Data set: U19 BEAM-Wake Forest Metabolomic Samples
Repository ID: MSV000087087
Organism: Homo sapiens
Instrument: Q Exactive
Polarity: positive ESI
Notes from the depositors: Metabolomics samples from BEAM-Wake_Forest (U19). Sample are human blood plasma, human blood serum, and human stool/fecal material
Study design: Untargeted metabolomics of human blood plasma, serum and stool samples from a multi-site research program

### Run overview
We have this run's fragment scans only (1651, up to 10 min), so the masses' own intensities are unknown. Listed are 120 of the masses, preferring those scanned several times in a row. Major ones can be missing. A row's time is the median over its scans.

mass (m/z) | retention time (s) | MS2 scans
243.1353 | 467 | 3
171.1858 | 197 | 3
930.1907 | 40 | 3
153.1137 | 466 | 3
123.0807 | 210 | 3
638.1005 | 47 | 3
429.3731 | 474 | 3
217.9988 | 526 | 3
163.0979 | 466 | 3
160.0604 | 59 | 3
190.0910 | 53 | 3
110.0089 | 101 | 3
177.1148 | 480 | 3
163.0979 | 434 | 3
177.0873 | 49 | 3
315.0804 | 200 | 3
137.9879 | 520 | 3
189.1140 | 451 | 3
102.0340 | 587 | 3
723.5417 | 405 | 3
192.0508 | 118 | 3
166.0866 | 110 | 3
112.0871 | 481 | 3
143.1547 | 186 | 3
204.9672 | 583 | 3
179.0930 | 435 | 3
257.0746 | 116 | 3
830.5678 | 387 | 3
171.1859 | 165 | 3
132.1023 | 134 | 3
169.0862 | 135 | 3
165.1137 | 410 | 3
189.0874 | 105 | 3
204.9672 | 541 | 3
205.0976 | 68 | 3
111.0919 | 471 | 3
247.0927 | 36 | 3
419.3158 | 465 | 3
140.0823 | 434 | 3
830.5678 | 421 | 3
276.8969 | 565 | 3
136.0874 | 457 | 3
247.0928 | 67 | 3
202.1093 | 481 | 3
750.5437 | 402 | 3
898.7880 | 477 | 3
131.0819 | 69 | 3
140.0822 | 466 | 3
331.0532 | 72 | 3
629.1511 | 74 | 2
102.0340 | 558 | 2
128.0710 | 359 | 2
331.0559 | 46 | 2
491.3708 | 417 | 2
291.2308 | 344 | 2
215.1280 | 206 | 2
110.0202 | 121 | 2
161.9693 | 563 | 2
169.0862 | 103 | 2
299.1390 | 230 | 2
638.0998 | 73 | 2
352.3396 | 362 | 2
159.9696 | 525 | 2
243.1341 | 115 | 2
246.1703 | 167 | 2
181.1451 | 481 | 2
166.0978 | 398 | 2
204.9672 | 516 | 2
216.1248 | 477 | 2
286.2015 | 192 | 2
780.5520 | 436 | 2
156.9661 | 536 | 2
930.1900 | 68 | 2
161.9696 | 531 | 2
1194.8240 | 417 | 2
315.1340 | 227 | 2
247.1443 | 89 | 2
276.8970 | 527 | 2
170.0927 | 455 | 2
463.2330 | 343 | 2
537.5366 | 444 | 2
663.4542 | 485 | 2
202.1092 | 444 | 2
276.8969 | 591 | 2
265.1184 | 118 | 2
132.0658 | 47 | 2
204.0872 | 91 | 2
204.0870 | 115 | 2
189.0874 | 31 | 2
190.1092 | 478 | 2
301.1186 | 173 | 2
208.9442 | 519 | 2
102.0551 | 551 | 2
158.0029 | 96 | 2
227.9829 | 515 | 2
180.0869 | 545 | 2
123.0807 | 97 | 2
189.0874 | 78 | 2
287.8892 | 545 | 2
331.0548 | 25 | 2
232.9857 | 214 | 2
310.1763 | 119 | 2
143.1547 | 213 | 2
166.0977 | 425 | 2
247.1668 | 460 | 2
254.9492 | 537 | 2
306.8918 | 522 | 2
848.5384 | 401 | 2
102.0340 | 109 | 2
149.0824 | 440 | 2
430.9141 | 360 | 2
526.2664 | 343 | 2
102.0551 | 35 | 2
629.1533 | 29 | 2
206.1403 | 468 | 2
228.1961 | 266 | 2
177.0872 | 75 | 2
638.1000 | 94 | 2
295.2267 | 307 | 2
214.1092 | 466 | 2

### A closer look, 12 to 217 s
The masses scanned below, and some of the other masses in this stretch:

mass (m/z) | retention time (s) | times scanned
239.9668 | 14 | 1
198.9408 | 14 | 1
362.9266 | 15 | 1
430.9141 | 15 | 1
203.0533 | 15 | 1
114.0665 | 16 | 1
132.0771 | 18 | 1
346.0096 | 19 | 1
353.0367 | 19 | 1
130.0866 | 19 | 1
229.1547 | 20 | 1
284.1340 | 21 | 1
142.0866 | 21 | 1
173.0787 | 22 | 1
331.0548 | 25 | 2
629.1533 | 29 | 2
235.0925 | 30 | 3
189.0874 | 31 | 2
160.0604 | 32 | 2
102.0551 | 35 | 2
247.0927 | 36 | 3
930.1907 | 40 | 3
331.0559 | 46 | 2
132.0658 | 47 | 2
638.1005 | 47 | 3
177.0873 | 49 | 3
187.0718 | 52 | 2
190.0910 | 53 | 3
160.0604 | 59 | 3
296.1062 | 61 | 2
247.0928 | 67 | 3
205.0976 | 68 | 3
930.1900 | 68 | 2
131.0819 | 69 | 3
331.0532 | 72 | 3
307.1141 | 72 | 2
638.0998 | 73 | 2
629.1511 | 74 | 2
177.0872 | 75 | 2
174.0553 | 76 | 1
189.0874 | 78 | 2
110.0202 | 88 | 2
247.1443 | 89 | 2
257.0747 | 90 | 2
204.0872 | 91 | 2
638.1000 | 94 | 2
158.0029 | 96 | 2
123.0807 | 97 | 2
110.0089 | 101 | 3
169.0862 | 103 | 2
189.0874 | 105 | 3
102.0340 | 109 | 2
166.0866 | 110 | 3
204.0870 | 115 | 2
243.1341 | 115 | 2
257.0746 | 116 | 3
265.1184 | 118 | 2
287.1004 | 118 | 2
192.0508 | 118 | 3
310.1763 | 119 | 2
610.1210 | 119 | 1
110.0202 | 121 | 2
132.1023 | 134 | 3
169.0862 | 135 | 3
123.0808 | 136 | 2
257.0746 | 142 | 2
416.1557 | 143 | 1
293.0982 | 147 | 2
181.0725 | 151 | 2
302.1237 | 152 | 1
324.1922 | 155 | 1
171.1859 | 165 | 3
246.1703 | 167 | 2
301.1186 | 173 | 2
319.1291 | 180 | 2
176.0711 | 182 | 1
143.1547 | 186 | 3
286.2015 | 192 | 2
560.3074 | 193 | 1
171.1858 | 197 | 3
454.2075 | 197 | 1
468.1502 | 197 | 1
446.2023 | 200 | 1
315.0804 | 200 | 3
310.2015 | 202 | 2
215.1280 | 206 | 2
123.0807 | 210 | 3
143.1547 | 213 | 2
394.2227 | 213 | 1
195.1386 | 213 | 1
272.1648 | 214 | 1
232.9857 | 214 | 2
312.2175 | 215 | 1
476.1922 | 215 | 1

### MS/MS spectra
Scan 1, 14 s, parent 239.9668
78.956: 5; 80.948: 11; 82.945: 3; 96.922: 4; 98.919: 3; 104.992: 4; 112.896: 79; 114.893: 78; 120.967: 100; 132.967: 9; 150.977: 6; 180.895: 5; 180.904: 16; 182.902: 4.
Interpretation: Reads as inorganic or metal-containing ion. Confidence 0.80.

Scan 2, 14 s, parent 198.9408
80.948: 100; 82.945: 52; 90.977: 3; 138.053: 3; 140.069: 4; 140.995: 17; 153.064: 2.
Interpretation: Reads as inorganic or metal-containing ion. Confidence 0.80.

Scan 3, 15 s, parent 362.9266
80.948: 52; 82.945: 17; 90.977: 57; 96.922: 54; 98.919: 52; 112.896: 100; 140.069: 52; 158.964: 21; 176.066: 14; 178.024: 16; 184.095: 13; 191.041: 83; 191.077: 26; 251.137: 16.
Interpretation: Reads as salt cluster ion. A better scan would help confirm this. Confidence 0.78.

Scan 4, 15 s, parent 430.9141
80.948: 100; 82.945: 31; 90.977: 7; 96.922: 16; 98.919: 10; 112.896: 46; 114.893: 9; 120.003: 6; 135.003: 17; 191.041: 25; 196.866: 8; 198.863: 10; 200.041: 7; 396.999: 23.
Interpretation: Reads as salt cluster ion. Confidence 0.80.

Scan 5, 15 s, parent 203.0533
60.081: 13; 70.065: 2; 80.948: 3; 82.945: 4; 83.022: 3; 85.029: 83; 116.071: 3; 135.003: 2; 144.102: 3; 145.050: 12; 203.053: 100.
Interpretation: Ion formula probably C6H12NaO6+. Confidence 0.52.
Assigned peaks:
- m/z 203.053 C6H12NaO6+ (precursor)
- m/z 145.050 C6H9O4+
- m/z 85.029 C4H5O2+

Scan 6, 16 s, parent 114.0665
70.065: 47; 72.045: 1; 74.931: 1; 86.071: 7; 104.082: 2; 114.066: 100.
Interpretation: Ion formula C4H8N3O+; adduct and structure open.

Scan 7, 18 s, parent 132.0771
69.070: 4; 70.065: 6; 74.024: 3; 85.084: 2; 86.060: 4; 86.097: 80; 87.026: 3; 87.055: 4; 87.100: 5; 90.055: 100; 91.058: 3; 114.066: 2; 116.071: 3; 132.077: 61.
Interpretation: [M+H]+ of C4H9N3O2, probably Creatine, CN(CC(=O)O)C(=N)N. Confidence 0.89. Likely class: Carboxylic acids and derivatives.
Chance of each structure for C4H9N3O2 [M+H]+:
- Creatine, CN(CC(=O)O)C(=N)N, p=0.89
- other, p=0.11
Assigned peaks:
- m/z 132.077 C4H10N3O2+ (precursor)
- m/z 90.055 C3H8NO2+
- m/z 87.055 C3H7N2O+

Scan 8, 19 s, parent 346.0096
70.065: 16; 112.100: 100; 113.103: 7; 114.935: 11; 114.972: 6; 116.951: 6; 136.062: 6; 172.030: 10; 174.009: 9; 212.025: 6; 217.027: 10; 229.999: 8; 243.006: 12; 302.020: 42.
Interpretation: Losses from the precursor: CO2 to 302.020. By mass alone: 136.062 C5H6N5+, 70.065 C4H8N+. Possible markers: 70.065 (proline immonium).

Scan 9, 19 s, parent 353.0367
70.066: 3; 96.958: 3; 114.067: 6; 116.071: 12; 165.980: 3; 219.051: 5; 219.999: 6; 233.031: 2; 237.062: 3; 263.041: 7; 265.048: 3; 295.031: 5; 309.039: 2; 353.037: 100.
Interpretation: By mass alone: 116.071 C5H10NO2+, 114.067 C4H8N3O+, 70.066 C4H8N+. Possible markers: 70.066 (proline immonium).

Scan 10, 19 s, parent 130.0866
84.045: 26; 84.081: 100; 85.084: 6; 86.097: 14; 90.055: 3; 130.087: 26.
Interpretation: [M+H]+ of C6H11NO2; best candidate, uncertain: Pipecolic acid, O=C(O)C1CCCCN1. Confidence 0.69. Likely class: Carboxylic acids and derivatives.
Chance of each structure for C6H11NO2 [M+H]+:
- Pipecolic acid, O=C(O)C1CCCCN1, p=0.69
- other, p=0.31
Assigned peaks:
- m/z 130.087 C6H12NO2+ (precursor)
- m/z 86.097 C5H12N+
- m/z 84.081 C5H10N+
- m/z 84.045 C4H6NO+

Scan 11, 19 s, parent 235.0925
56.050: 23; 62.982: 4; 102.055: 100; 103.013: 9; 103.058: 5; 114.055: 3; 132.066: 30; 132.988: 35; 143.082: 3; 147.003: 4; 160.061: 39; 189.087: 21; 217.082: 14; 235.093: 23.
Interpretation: [M+H]+ of C8H14N2O6; best candidate, uncertain: Ethylenediaminetriacetic acid, O=C(O)CNCCN(CC(=O)O)CC(=O)O. Confidence 0.68. Likely class: Carboxylic acids and derivatives.
Chance of each structure for C8H14N2O6 [M+H]+:
- Ethylenediaminetriacetic acid, O=C(O)CNCCN(CC(=O)O)CC(=O)O, p=0.68
- other, p=0.32
Assigned peaks:
- m/z 235.093 C8H15N2O6+ (precursor)
- m/z 217.082 C8H13N2O5+
- m/z 189.087 C7H13N2O4+
- m/z 160.061 C6H10NO4+
- m/z 132.988 C2HN2O5+
- m/z 132.066 C5H10NO3+
- m/z 103.013 C2H3N2O3+
- m/z 102.055 C4H8NO2+
- m/z 56.050 C3H6N+

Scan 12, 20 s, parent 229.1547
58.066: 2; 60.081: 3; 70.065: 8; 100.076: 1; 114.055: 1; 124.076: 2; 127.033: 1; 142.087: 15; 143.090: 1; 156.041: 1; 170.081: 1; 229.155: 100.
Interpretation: [M]+ of C11H21N2O3, probably Tmap, CC(C(=O)N1CCCC1C(=O)[O-])[N+](C)(C)C. Confidence 0.71. Likely class: Carboxylic acids and derivatives.
Chance of each structure for C11H20N2O3 [M]+:
- Tmap, CC(C(=O)N1CCCC1C(=O)[O-])[N+](C)(C)C, p=0.71
- other, p=0.29
Assigned peaks:
- m/z 229.155 C11H21N2O3+ (precursor)
- m/z 170.081 C8H12NO3+
- m/z 142.087 C7H12NO2+
- m/z 124.076 C7H10NO+
- m/z 114.055 C5H8NO2+
- m/z 70.065 C4H8N+ pyrrolinium (proline/pyrrolidine immonium)
- m/z 60.081 C3H10N+ protonated trimethylamine
- m/z 58.066 C3H8N+

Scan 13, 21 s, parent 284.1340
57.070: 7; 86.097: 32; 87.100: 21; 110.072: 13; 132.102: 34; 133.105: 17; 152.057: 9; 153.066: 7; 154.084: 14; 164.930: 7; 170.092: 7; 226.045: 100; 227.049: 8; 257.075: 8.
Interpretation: By mass alone: 170.092 C7H12N3O2+, 153.066 C7H9N2O2+, 132.102 C6H14NO2+, 110.072 C5H8N3+, 86.097 C5H12N+, 57.070 C4H9+. Possible markers: 86.097 (leucine or isoleucine immonium).

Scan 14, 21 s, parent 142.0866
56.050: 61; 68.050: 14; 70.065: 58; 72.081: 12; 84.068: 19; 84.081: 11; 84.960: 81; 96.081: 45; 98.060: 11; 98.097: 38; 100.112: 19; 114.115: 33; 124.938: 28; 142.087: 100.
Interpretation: Ion formula C7H12NO2+; adduct and structure open. Possibly formed in the source. Confidence 0.97.
Assigned peaks:
- m/z 142.087 C7H12NO2+ (precursor)
- m/z 98.097 C6H12N+
- m/z 98.060 C5H8NO+
- m/z 96.081 C6H10N+
- m/z 84.081 C5H10N+
- m/z 72.081 C4H10N+
- m/z 70.065 C4H8N+
- m/z 68.050 C4H6N+
- m/z 56.050 C3H6N+

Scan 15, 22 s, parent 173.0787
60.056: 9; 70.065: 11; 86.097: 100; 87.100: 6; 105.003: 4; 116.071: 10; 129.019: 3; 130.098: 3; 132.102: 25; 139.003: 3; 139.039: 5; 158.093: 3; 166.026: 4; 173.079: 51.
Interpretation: By mass alone: 116.071 C5H10NO2+, 70.065 C4H8N+.

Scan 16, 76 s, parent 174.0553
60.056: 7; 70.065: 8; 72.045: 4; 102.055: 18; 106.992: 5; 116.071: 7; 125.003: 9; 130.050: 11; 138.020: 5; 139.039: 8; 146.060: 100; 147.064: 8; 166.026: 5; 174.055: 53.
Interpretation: Likely formula C10H7NO2 ([M+H]+, ion C10H8NO2+). Confidence 0.95.
Chance of each structure for C10H7NO2 [M+H]+:
- 2-quinolinecarboxylic acid, O=C(O)c1ccc2ccccc2n1, p=0.32
- other, p=0.68
Assigned peaks:
- m/z 174.055 C10H8NO2+ (precursor)
- m/z 146.060 C9H8NO+

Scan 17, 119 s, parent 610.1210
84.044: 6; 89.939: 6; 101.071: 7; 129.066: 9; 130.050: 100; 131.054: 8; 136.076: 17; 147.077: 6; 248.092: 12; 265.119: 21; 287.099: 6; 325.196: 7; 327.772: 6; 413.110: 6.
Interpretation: By mass alone: 147.077 C5H11N2O3+, 136.076 C8H10NO+, 130.050 C5H8NO3+, 129.066 C5H9N2O2+, 101.071 C4H9N2O+, 84.044 C4H6NO+. Possible markers: 136.076 (tyrosine immonium).

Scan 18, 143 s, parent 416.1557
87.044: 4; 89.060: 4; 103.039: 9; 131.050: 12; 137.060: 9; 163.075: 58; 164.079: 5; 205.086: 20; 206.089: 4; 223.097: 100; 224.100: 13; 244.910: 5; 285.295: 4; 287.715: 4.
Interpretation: Likely formula C18H22O10 ([M+NH4]+, ion C18H26NO10+). Confidence 0.96.
Chance of each structure for C18H22O10 [M+NH4]+:
- COc1cc(CC2CCC(=O)O2)ccc1OC1OC(C(=O)O)C(O)C(O)C1O, p=0.25
- COc1ccc(CC2CCC(=O)O2)cc1OC1OC(C(=O)O)C(O)C(O)C1O, p=0.07
- other, p=0.68
Assigned peaks:
- m/z 223.097 C12H15O4+
- m/z 205.086 C12H13O3+
- m/z 163.075 C10H11O2+
- m/z 137.060 C8H9O2+
- m/z 131.050 C9H7O+
- m/z 103.039 C4H7O3+
- m/z 89.060 C4H9O2+
- m/z 87.044 C4H7O2+

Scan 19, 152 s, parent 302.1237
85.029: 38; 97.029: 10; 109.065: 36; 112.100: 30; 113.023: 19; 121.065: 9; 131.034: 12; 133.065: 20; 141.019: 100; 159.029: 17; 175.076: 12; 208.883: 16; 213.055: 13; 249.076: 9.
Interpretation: Ion formula C13H20NO7+; adduct and structure open. Confidence 1.00. Likely class: Organooxygen compounds.
Assigned peaks:
- m/z 249.076 C13H13O5+
- m/z 213.055 C13H9O3+
- m/z 175.076 C11H11O2+
- m/z 159.029 C6H7O5+
- m/z 141.019 C6H5O4+
- m/z 133.065 C9H9O+
- m/z 131.034 C5H7O4+
- m/z 121.065 C8H9O+
- m/z 113.023 C5H5O3+
- m/z 109.065 C7H9O+
- m/z 97.029 C5H5O2+
- m/z 85.029 C4H5O2+

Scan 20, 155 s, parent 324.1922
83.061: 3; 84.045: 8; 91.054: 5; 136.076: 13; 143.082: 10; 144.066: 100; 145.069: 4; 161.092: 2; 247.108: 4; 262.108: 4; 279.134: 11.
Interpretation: Ion formula probably C16H26N3O4+. This ion alone may not settle the call. Confidence 0.75.
Assigned peaks:
- m/z 279.134 C14H19N2O4+
- m/z 247.108 C13H15N2O3+
- m/z 144.066 C6H10NO3+
- m/z 143.082 C6H11N2O2+
- m/z 136.076 C8H10NO+
- m/z 91.054 C7H7+
- m/z 84.045 C4H6NO+

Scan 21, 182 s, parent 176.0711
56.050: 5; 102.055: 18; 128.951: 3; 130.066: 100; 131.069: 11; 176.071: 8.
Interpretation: Likely formula C10H9NO2 ([M+H]+, ion C10H10NO2+). Confidence 0.98.
Chance of each structure for C10H9NO2 [M+H]+:
- Indole-3-acetic acid, O=C(O)Cc1c[nH]c2ccccc12, p=0.29
- other, p=0.71
Assigned peaks:
- m/z 176.071 C10H10NO2+ (precursor)
- m/z 130.066 C9H8N+
- m/z 56.050 C3H6N+

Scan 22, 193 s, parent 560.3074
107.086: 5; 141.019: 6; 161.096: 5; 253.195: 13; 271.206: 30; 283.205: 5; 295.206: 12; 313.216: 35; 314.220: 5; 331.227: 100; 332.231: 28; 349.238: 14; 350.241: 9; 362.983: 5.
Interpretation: Likely formula C27H42O11 ([M+NH4]+, ion C27H46NO11+). Confidence 0.93. Likely class: Steroids and steroid derivatives.
Chance of each structure for C27H42O11 [M+NH4]+:
- Cortolone-3-glucuronide, CC12CC(OC3OC(C(=O)O)C(O)C(O)C3O)CCC1CCC1C2C(=O)CC2(C)C1CCC2(O)C(O)CO, p=0.44
- CC12CCC(OC3OC(C(=O)O)C(O)C(O)C3O)CC1CCC1C2C(=O)CC2(C)C1CCC2(O)C(O)CO, p=0.18
- other, p=0.38
Assigned peaks:
- m/z 349.238 C21H33O4+
- m/z 331.227 C21H31O3+
- m/z 295.206 C21H27O+
- m/z 271.206 C19H27O+
- m/z 253.195 C19H25+
- m/z 161.096 C11H13O+
- m/z 141.019 C6H5O4+
- m/z 107.086 C8H11+

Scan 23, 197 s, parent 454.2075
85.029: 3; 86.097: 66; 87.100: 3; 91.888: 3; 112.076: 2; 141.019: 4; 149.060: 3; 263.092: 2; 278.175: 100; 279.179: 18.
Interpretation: Likely formula C22H31NO9 ([M+H]+, ion C22H32NO9+). Confidence 0.97. Likely class: Organooxygen compounds.
Chance of each structure for C22H31NO9 [M+H]+:
- O=C(O)C1OC(Oc2cc(CCCCC(=O)N3CCCCC3)ccc2O)C(O)C(O)C1O (in silico), p=0.12
- O=C(O)C1OC(Oc2ccc(CCCCC(=O)N3CCCCC3)cc2O)C(O)C(O)C1O (in silico), p=0.10
- other, p=0.78
Assigned peaks:
- m/z 278.175 C16H24NO3+
- m/z 86.097 C5H12N+

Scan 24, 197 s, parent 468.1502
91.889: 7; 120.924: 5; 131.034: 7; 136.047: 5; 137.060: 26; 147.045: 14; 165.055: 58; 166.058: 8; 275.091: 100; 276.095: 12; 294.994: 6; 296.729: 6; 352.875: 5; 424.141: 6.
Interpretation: By mass alone: 137.060 C8H9O2+, 131.034 C5H7O4+.

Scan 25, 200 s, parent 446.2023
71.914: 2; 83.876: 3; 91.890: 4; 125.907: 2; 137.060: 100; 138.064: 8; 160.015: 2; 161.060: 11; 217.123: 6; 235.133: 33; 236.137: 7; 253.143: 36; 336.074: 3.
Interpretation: Likely formula C20H28O10 ([M+NH4]+, ion C20H32NO10+). Confidence 0.98.
Assigned peaks:
- m/z 253.143 C14H21O4+
- m/z 235.133 C14H19O3+
- m/z 217.123 C14H17O2+
- m/z 161.060 C10H9O2+
- m/z 137.060 C8H9O2+

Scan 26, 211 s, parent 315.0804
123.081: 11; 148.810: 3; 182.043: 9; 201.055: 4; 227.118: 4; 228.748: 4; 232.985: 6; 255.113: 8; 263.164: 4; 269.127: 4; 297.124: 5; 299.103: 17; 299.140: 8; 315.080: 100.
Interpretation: Ion formula probably C16H15N2O3S+. A better scan would help confirm this.

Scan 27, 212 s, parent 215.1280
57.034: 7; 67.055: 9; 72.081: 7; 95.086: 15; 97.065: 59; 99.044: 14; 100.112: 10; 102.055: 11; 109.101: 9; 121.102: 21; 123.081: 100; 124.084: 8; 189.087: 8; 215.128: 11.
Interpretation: Likely formula C11H18O4 ([M+H]+, ion C11H19O4+). Confidence 0.87.
Assigned peaks:
- m/z 215.128 C11H19O4+ (precursor)
- m/z 123.081 C8H11O+
- m/z 121.102 C9H13+
- m/z 109.101 C8H13+
- m/z 99.044 C5H7O2+
- m/z 97.065 C6H9O+
- m/z 95.086 C7H11+
- m/z 67.055 C5H7+
- m/z 57.034 C3H5O+

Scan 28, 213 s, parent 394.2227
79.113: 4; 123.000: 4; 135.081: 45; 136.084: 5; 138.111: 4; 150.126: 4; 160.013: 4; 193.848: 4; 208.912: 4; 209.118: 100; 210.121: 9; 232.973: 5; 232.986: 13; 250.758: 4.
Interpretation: [M+NH4]+ of C21H28O6; best candidate, uncertain: Bisphenol A bis(2,3-dihydroxypropyl) ether, CC(C)(c1ccc(OCC(O)CO)cc1)c1ccc(OCC(O)CO)cc1. A better scan would help confirm this. Confidence 0.66.
Chance of each structure for C21H28O6 [M+NH4]+:
- Bisphenol A bis(2,3-dihydroxypropyl) ether, CC(C)(c1ccc(OCC(O)CO)cc1)c1ccc(OCC(O)CO)cc1, p=0.66
- other, p=0.34
Assigned peaks:
- m/z 209.118 C12H17O3+
- m/z 135.081 C9H11O+

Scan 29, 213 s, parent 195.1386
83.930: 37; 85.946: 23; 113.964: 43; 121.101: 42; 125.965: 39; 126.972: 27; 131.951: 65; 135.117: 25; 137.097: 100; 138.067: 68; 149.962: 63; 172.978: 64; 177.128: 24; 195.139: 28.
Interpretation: Likely formula C12H18O2 ([M+H]+, ion C12H19O2+).

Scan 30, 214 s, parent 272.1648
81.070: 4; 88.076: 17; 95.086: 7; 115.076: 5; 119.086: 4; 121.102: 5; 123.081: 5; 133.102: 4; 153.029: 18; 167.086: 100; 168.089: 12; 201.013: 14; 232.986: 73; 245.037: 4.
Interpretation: Ion formula C17H22NO2+; adduct and structure open. Much of the strong signal is not assigned to this ion.

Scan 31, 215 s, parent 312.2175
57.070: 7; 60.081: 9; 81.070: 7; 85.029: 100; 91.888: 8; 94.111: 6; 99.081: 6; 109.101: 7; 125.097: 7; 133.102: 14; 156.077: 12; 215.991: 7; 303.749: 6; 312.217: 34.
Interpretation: Ion formula probably C17H30NO4+. Confidence 0.77.
Assigned peaks:
- m/z 312.217 C17H30NO4+ (precursor)
- m/z 133.102 C10H13+
- m/z 125.097 C8H13O+
- m/z 109.101 C8H13+
- m/z 99.081 C6H11O+
- m/z 85.029 C4H5O2+
- m/z 81.070 C6H9+
- m/z 60.081 C3H10N+
- m/z 57.070 C4H9+

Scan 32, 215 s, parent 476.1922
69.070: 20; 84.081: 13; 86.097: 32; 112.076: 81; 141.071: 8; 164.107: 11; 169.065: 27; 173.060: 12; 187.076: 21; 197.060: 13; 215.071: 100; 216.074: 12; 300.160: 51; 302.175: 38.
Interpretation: Likely formula C24H29NO9 ([M+H]+, ion C24H30NO9+). Confidence 0.83.
Assigned peaks:
- m/z 302.175 C18H24NO3+
- m/z 300.160 C18H22NO3+
- m/z 215.071 C13H11O3+
- m/z 197.060 C13H9O2+
- m/z 187.076 C12H11O2+
- m/z 173.060 C11H9O2+
- m/z 169.065 C12H9O+
- m/z 164.107 C10H14NO+
- m/z 141.071 C11H9+
- m/z 112.076 C6H10NO+
- m/z 86.097 C5H12N+
- m/z 84.081 C5H10N+
- m/z 69.070 C5H9+

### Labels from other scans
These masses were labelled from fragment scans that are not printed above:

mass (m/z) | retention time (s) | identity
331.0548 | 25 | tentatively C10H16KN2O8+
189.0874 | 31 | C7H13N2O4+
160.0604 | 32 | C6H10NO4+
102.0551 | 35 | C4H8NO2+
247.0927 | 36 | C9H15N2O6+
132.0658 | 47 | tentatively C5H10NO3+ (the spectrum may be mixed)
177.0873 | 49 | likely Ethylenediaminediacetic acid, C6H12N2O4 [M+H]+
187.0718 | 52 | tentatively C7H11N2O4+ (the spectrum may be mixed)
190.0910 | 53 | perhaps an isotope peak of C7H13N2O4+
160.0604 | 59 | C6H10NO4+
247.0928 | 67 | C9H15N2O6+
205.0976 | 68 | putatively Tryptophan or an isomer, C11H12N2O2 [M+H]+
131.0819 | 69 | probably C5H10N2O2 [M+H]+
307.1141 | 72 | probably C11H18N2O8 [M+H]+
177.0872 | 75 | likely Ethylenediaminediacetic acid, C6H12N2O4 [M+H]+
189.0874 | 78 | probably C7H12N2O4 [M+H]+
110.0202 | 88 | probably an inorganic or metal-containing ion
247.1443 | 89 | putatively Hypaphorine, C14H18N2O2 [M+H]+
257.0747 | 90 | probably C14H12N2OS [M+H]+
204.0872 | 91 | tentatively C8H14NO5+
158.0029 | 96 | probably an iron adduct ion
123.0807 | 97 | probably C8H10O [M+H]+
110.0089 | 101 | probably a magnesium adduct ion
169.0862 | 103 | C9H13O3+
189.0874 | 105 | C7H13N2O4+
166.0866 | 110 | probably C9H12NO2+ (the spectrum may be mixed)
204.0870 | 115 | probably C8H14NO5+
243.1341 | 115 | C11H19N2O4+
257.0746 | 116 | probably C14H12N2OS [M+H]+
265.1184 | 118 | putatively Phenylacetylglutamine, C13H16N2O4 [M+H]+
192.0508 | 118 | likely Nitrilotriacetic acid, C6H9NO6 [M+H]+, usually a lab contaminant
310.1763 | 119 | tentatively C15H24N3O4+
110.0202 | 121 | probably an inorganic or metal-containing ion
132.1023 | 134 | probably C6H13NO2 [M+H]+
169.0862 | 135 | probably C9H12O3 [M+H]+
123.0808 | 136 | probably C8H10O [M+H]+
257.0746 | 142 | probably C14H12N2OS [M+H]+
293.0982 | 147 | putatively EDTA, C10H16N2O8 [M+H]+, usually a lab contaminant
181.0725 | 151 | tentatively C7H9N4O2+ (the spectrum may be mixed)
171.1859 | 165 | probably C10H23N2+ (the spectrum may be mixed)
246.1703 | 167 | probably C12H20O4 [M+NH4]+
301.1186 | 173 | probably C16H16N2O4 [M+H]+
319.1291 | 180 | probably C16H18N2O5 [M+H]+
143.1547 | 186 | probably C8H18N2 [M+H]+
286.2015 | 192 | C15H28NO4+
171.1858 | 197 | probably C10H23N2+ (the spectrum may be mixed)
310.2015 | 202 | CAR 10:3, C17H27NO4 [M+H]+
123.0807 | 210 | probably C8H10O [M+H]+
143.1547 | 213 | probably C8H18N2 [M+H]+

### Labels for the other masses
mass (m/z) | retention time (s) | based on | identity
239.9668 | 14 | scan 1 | probably an inorganic or metal-containing ion
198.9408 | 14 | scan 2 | probably an inorganic or metal-containing ion
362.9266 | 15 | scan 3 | probably a salt cluster ion
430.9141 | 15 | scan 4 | probably a salt cluster ion
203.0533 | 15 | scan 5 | tentatively C6H12NaO6+
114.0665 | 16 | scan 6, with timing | probably [M+H-H2O]+ of the molecule that gives 132.0771 (likely Creatine)
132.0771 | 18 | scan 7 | likely Creatine, C4H9N3O2 [M+H]+
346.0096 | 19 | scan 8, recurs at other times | unlabelled (perhaps background, or a peak's tail)
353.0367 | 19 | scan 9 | unlabelled
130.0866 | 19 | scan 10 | tentatively Pipecolic acid, C6H11NO2 [M+H]+
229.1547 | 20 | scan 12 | likely Tmap, C11H21N2O3 [M]+
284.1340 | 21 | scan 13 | unlabelled
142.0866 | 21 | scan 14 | C7H12NO2+
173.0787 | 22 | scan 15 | unlabelled
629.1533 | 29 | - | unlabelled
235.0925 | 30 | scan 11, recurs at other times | tentatively Ethylenediaminetriacetic acid, C8H14N2O6 [M+H]+ (perhaps background, or a peak's tail)
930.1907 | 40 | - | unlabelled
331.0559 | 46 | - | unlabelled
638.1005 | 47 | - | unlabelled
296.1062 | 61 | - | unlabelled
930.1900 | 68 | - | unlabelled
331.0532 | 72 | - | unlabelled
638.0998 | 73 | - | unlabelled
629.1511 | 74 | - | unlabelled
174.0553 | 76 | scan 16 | probably C10H7NO2 [M+H]+
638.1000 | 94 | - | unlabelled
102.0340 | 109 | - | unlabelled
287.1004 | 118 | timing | probably [M+Na]+ of the molecule that gives 265.1184 (putatively Phenylacetylglutamine)
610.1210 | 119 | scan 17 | unlabelled
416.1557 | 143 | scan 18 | probably C18H22O10 [M+NH4]+
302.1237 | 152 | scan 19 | C13H20NO7+
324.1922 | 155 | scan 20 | tentatively C16H26N3O4+
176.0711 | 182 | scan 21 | probably C10H9NO2 [M+H]+
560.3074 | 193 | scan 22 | probably C27H42O11 [M+NH4]+
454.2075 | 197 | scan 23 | probably C22H31NO9 [M+H]+
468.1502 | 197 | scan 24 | unlabelled
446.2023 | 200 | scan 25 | probably C20H28O10 [M+NH4]+
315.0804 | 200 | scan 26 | tentatively C16H15N2O3S+
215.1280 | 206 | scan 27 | probably C11H18O4 [M+H]+
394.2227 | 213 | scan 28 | tentatively Bisphenol A bis(2,3-dihydroxypropyl) ether, C21H28O6 [M+NH4]+, usually a lab contaminant
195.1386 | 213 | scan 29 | probably C12H18O2 [M+H]+
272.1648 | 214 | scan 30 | probably C17H22NO2+ (the spectrum may be mixed)
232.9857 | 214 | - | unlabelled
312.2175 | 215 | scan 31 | tentatively C17H30NO4+
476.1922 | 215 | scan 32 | probably C24H29NO9 [M+H]+

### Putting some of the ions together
- At 18 s, 2 masses probably come from one molecule, likely Creatine (C4H9N3O2): 132.0771 [M+H]+ and 114.0665 [M+H-H2O]+.
- At 118 s, 2 masses probably come from one molecule, putatively Phenylacetylglutamine (C13H16N2O4): 265.1184 [M+H]+ and 287.1004 [M+Na]+.